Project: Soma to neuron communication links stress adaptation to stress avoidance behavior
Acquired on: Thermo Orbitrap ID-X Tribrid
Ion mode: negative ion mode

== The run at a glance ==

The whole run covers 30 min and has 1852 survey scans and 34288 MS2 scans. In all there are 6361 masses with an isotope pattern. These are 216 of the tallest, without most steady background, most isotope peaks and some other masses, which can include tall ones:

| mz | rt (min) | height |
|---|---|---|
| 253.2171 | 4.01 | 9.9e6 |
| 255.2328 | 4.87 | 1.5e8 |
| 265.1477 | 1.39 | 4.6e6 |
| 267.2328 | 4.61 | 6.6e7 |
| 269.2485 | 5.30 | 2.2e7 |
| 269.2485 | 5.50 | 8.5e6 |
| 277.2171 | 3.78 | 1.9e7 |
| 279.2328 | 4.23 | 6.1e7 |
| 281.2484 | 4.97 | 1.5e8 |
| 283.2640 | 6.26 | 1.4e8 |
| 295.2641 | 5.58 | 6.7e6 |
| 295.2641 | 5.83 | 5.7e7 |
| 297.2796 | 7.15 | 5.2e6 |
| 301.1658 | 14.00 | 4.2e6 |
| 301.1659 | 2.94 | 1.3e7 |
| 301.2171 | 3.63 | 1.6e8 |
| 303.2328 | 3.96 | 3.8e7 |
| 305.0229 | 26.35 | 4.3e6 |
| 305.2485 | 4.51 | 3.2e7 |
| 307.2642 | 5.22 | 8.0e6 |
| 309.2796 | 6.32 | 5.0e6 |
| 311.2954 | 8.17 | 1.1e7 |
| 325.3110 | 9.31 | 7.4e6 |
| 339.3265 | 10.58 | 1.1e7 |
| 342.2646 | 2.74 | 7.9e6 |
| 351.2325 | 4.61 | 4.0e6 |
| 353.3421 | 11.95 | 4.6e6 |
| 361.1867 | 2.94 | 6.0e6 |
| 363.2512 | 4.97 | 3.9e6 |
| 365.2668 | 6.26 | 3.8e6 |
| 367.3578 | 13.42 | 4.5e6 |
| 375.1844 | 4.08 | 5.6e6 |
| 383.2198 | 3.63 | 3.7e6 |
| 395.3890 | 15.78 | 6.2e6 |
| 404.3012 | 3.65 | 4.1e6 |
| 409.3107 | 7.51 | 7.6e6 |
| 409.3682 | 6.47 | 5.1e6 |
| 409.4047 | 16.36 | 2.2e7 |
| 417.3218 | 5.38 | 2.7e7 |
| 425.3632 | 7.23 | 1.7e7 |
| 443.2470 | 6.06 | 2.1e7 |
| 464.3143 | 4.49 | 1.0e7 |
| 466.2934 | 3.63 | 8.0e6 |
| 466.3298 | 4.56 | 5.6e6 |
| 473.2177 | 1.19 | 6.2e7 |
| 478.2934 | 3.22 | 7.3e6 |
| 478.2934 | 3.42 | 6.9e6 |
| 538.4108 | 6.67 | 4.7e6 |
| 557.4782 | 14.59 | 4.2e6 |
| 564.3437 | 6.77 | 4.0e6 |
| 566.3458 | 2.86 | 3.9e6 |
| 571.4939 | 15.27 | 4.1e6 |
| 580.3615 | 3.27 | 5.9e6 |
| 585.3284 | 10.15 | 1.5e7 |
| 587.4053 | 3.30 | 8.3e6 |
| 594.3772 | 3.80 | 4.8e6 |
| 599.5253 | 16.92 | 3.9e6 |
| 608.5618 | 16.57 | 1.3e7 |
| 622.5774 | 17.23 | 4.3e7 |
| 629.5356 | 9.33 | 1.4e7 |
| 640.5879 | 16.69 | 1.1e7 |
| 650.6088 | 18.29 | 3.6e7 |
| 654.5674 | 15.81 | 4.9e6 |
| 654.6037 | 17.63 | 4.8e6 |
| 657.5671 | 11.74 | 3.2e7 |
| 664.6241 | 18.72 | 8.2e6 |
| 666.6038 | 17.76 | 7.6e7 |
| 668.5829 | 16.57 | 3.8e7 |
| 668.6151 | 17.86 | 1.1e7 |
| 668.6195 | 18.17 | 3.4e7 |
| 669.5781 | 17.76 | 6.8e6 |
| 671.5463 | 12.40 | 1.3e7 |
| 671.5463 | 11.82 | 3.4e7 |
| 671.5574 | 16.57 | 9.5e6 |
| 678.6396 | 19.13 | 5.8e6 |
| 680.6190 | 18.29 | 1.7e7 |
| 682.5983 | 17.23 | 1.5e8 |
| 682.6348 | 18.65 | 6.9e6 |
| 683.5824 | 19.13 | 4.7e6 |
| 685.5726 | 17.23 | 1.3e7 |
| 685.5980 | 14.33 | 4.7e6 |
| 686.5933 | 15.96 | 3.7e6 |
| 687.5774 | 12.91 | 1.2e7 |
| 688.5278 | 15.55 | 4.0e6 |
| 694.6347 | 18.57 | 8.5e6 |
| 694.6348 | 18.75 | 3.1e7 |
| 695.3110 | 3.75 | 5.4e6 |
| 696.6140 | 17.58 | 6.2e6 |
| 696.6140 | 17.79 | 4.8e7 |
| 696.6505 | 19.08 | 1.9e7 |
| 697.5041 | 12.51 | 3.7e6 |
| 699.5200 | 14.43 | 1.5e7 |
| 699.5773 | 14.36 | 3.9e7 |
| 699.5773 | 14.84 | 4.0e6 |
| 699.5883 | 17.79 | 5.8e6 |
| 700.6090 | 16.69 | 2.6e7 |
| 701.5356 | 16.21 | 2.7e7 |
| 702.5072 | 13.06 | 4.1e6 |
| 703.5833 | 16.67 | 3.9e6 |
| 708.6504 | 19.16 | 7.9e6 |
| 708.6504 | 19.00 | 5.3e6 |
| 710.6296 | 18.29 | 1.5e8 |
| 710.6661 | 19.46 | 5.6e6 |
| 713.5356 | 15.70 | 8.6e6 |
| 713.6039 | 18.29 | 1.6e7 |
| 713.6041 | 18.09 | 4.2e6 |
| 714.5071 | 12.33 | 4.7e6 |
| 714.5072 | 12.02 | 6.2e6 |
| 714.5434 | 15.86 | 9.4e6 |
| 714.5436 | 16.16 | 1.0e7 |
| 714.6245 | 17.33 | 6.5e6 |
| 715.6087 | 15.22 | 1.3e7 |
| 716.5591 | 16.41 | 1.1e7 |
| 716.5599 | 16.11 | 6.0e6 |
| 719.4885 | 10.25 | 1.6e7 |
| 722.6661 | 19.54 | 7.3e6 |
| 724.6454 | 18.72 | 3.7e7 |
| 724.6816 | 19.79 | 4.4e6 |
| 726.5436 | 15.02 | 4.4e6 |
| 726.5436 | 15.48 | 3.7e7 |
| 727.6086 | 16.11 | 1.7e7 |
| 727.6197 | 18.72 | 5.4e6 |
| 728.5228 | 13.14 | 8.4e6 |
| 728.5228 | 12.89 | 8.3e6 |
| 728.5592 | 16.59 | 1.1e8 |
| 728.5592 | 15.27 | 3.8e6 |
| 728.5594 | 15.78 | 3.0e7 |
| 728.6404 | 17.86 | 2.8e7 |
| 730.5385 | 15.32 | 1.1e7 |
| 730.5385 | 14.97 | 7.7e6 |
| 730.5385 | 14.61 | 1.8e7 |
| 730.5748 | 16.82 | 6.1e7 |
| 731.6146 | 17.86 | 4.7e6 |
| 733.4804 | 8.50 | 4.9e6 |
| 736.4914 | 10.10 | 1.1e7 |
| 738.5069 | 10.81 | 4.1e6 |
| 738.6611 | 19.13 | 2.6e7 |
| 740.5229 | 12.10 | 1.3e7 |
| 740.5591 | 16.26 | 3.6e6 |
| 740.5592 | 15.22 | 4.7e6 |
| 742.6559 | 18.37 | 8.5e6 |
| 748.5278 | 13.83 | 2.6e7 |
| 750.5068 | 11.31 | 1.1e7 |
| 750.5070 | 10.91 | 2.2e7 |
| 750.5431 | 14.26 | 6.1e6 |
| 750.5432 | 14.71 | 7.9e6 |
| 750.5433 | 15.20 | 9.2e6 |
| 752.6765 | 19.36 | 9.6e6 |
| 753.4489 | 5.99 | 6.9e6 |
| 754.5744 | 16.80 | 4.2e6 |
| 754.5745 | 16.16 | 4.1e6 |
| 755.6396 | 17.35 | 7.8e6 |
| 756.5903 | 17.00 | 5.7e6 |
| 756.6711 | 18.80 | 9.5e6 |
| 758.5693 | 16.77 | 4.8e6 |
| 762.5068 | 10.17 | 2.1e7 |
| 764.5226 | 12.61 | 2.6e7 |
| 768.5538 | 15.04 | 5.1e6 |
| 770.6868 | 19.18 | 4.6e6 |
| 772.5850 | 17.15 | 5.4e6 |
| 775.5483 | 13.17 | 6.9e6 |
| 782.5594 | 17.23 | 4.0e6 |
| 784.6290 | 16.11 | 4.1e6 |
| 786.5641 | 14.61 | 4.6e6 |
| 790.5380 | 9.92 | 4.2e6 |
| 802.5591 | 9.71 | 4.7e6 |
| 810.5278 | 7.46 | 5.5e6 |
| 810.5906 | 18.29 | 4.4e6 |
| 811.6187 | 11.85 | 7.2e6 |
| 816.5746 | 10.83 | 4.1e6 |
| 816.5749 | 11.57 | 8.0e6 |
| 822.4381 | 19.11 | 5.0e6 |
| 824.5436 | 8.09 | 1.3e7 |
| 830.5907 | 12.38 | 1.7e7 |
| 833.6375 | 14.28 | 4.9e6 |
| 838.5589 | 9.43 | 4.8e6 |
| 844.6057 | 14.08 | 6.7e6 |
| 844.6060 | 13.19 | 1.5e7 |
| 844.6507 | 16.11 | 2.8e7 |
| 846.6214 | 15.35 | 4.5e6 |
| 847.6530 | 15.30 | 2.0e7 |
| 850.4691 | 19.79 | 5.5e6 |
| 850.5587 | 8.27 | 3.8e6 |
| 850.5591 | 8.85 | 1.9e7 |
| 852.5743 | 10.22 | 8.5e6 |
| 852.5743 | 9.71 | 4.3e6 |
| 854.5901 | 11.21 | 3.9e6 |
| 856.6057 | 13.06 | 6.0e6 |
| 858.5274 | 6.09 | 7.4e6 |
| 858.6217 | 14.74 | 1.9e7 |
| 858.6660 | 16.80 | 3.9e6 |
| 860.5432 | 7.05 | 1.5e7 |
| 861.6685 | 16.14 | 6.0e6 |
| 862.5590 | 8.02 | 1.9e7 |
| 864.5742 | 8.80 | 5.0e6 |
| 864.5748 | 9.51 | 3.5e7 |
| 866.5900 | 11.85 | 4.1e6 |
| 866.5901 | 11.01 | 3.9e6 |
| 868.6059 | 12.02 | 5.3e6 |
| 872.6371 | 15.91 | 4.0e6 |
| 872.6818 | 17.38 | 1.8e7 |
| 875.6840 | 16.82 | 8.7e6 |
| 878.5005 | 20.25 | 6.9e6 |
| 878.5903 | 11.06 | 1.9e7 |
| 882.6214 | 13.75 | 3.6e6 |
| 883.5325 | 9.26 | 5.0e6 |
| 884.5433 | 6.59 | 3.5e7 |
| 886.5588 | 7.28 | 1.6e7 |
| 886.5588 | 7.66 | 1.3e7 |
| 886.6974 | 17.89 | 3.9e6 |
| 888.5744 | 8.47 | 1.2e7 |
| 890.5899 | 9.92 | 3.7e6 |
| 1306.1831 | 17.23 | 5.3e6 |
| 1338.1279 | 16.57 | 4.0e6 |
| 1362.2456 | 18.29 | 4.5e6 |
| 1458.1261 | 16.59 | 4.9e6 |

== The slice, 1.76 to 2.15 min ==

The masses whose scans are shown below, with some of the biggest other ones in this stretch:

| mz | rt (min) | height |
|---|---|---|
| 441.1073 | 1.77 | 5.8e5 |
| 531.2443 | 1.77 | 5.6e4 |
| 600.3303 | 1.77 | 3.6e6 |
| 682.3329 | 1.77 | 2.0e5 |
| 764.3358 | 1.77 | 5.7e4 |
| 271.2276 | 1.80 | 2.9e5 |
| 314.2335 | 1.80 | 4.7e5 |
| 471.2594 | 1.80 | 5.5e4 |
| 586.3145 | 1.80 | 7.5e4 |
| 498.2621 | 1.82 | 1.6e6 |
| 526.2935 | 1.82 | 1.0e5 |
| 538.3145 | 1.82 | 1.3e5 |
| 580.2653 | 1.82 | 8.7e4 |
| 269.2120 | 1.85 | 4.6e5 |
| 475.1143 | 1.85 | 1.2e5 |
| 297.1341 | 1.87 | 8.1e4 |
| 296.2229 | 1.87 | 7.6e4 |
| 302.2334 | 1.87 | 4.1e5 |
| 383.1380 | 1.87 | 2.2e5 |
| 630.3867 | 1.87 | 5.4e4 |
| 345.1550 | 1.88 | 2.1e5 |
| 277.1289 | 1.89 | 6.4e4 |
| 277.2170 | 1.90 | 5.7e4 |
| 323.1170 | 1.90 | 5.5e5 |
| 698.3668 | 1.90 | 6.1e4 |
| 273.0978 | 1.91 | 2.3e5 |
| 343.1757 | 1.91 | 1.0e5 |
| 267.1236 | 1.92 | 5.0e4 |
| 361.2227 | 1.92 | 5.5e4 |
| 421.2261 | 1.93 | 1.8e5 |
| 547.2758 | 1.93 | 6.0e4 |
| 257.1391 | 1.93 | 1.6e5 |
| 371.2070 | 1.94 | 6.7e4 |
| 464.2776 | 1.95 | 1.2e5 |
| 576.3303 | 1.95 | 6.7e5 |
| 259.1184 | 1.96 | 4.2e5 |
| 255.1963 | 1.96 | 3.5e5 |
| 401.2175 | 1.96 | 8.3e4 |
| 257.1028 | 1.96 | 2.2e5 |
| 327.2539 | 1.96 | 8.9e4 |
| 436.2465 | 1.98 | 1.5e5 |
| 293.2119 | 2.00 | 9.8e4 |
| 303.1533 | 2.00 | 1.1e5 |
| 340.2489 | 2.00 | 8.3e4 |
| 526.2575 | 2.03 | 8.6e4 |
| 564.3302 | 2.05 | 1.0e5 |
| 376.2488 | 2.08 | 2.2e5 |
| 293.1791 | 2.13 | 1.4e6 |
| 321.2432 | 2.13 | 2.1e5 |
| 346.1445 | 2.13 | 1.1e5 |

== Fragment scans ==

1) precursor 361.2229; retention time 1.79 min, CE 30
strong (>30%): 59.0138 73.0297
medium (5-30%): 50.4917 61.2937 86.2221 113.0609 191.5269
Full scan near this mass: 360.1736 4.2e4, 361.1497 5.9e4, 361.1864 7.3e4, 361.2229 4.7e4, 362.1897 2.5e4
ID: Ion formula C18H33O7-; adduct and structure open. Confidence 0.99. The spectrum may be mixed.

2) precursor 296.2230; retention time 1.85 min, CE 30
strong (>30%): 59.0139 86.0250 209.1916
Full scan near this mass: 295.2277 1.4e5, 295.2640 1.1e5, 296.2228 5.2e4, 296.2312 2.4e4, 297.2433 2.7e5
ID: Fragment formulas: 209.1916 C14H25O-, 86.0250 C3H4NO2-, 59.0139 C2H3O2-. Best ion formula, uncertain: C17H30NO3-. Confidence 0.85. The spectrum may be mixed.

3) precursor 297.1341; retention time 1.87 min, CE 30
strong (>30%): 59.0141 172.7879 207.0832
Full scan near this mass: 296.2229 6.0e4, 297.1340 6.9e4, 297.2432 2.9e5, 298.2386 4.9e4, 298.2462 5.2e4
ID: Best ion formula, uncertain: C15H21O6-. This scan alone may not settle the call. The spectrum may be mixed.

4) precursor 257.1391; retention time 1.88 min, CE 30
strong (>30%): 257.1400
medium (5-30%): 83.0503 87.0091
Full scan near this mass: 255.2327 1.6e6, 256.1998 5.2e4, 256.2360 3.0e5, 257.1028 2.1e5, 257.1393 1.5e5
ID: Assigned product ions: 87.0091 C3H3O3-, 83.0503 C5H7O-. Ion formula C13H21O5-; adduct and structure open. Confidence 0.96.

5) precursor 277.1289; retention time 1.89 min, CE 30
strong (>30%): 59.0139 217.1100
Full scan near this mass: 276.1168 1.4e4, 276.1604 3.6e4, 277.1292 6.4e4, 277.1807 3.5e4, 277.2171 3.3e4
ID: Ion formula C12H21O7-; adduct and structure open. Confidence 0.94.

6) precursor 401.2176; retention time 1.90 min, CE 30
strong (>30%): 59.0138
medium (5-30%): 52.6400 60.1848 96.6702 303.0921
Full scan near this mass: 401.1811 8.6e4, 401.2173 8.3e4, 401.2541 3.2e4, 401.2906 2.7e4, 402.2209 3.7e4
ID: Ion formula C20H33O8-; adduct and structure open. This scan alone may not settle the call. Some main peaks are unassigned, so the spectrum may be mixed. The spectrum may be mixed.

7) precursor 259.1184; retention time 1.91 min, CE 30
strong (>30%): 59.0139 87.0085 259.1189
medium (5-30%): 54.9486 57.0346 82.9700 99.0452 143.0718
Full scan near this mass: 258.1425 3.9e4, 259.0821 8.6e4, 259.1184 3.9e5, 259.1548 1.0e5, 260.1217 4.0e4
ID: Ion formula C12H19O6-; adduct and structure open. Confidence 1.00.

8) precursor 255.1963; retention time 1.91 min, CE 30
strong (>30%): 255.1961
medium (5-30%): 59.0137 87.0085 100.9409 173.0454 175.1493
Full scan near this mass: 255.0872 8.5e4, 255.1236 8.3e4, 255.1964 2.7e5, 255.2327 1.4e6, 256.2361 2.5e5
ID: Assigned ions: 175.1493 C13H19-, 87.0085 C3H3O3-, 59.0137 C2H3O2-. Ion formula C15H27O3-; adduct and structure open. Confidence 0.91.

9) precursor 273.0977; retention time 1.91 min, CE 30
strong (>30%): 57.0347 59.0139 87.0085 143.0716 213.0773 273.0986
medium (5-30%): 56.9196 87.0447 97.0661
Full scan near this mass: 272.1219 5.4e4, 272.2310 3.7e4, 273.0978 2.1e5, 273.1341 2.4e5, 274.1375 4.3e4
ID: Ion formula C12H17O7-; adduct and structure open. Confidence 0.99.

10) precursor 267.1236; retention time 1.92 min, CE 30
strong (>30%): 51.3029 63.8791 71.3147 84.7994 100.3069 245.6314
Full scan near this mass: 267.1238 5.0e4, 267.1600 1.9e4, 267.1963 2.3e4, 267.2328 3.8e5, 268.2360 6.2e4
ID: Best ion formula, uncertain: C14H19O5-. Another ion of the same compound would help confirm this. The spectrum may be mixed.

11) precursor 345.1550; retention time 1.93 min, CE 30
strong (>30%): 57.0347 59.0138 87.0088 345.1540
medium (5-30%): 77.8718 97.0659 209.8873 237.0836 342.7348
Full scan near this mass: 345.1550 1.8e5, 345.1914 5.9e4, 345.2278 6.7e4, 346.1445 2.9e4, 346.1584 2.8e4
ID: Best ion formula, uncertain: C16H25O8-. Confidence 0.81.

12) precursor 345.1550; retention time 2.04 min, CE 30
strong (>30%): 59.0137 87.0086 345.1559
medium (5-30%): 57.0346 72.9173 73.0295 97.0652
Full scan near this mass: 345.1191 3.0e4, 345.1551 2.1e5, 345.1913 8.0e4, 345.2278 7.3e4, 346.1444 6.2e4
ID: Ion formula C16H25O8-; adduct and structure open. Confidence 0.97.

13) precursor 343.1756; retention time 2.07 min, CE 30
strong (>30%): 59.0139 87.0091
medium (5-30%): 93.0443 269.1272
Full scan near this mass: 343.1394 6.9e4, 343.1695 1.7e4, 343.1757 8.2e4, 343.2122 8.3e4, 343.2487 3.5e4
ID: Assigned product ions: 87.0091 C3H3O3-, 59.0139 C2H3O2-. Ion formula C17H27O7-; adduct and structure open. Confidence 0.94.

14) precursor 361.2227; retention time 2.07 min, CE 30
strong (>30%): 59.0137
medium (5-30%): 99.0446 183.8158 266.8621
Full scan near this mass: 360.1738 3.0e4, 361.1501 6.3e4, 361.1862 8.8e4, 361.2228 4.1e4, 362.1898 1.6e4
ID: Peaks explained: 99.0446 C5H7O2-, 59.0137 C2H3O2-. Ion formula C18H33O7-; adduct and structure open. Confidence 0.99.

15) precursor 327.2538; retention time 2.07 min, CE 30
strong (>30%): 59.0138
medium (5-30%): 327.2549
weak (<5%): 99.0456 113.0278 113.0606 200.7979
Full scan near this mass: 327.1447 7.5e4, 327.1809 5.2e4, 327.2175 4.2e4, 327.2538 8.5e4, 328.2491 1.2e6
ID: Assigned ions: 113.0606 C6H9O2-, 59.0138 C2H3O2-. Ion formula C19H35O4-; adduct and structure open. Confidence 0.98.

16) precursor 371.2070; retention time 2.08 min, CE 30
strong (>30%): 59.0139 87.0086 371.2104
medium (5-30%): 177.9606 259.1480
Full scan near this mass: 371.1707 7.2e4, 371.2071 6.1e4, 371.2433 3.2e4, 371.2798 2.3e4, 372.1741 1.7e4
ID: Fragments: 87.0086 C3H3O3-, 59.0139 C2H3O2-. Ion formula C19H31O7-; adduct and structure open. Confidence 0.94.

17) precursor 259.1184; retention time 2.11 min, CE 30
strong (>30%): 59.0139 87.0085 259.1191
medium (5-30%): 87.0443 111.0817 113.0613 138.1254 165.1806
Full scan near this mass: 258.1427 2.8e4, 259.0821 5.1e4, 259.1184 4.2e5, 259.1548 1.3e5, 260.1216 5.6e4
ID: Ion formula C12H19O6-; adduct and structure open. Confidence 0.99.

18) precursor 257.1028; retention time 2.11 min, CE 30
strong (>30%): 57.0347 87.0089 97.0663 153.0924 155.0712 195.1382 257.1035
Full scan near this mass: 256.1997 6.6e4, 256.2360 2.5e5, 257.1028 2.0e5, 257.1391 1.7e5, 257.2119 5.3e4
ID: Ion formula C12H17O6-; adduct and structure open. Confidence 0.99.

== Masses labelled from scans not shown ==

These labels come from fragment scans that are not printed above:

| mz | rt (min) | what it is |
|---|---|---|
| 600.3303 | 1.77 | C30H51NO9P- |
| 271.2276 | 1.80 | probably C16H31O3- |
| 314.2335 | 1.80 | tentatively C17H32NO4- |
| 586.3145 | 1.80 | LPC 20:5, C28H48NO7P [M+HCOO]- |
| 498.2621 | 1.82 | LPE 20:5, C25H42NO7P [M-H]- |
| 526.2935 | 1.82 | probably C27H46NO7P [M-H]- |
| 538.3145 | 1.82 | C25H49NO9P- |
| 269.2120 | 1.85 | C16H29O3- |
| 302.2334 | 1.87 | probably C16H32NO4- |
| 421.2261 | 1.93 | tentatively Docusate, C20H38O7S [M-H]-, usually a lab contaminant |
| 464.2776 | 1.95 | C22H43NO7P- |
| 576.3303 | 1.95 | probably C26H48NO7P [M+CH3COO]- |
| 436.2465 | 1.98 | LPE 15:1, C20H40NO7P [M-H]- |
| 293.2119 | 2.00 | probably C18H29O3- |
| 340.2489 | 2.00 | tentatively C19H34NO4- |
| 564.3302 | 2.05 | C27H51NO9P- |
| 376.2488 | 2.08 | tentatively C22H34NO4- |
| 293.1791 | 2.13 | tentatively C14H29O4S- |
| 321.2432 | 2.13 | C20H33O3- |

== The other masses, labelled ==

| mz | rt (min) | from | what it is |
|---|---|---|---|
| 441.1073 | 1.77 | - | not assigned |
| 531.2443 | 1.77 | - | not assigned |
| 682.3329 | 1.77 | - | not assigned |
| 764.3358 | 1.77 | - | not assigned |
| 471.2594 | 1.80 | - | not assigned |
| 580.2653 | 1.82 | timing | probably [M-H+CH3COONa]- of the molecule that gives 498.2621 (LPE 20:5) |
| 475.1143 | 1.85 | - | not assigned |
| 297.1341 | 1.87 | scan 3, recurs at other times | tentatively C15H21O6- (the spectrum may be mixed) (perhaps background, or a peak's tail) |
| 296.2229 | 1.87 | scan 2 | tentatively C17H30NO3- (the spectrum may be mixed) |
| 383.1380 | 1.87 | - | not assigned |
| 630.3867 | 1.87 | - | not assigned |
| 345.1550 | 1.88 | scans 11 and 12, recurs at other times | tentatively C16H25O8- (perhaps background, or a peak's tail) |
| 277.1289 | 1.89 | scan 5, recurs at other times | C12H21O7- (perhaps background, or a peak's tail) |
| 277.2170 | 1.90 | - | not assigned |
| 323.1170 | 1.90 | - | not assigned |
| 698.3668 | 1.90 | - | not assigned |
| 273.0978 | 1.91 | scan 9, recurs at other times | C12H17O7- (perhaps background, or a peak's tail) |
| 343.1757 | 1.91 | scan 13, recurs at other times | C17H27O7- (perhaps background, or a peak's tail) |
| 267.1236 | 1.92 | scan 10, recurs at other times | tentatively C14H19O5- (the spectrum may be mixed) (perhaps background, or a peak's tail) |
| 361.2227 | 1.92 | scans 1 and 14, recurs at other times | C18H33O7- (the spectrum may be mixed) (perhaps background, or a peak's tail) |
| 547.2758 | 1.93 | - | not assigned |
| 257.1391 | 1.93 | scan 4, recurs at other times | C13H21O5- (perhaps background, or a peak's tail) |
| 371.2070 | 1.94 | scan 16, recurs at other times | C19H31O7- (perhaps background, or a peak's tail) |
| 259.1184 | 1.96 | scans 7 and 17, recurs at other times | C12H19O6- (perhaps background, or a peak's tail) |
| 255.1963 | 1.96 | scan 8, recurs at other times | C15H27O3- (perhaps background, or a peak's tail) |
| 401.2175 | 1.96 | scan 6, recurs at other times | probably C20H33O8- (the spectrum may be mixed) (perhaps background, or a peak's tail) |
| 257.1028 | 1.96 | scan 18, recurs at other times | C12H17O6- (perhaps background, or a peak's tail) |
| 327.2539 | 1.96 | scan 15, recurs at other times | C19H35O4- (perhaps background, or a peak's tail) |
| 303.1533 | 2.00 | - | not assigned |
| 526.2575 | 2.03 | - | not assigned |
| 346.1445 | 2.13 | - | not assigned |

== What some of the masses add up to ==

- At 1.82 min, 2 masses probably come from one molecule, LPE 20:5 (C25H42NO7P): 498.2621 [M-H]- and 580.2653 [M-H+CH3COONa]-.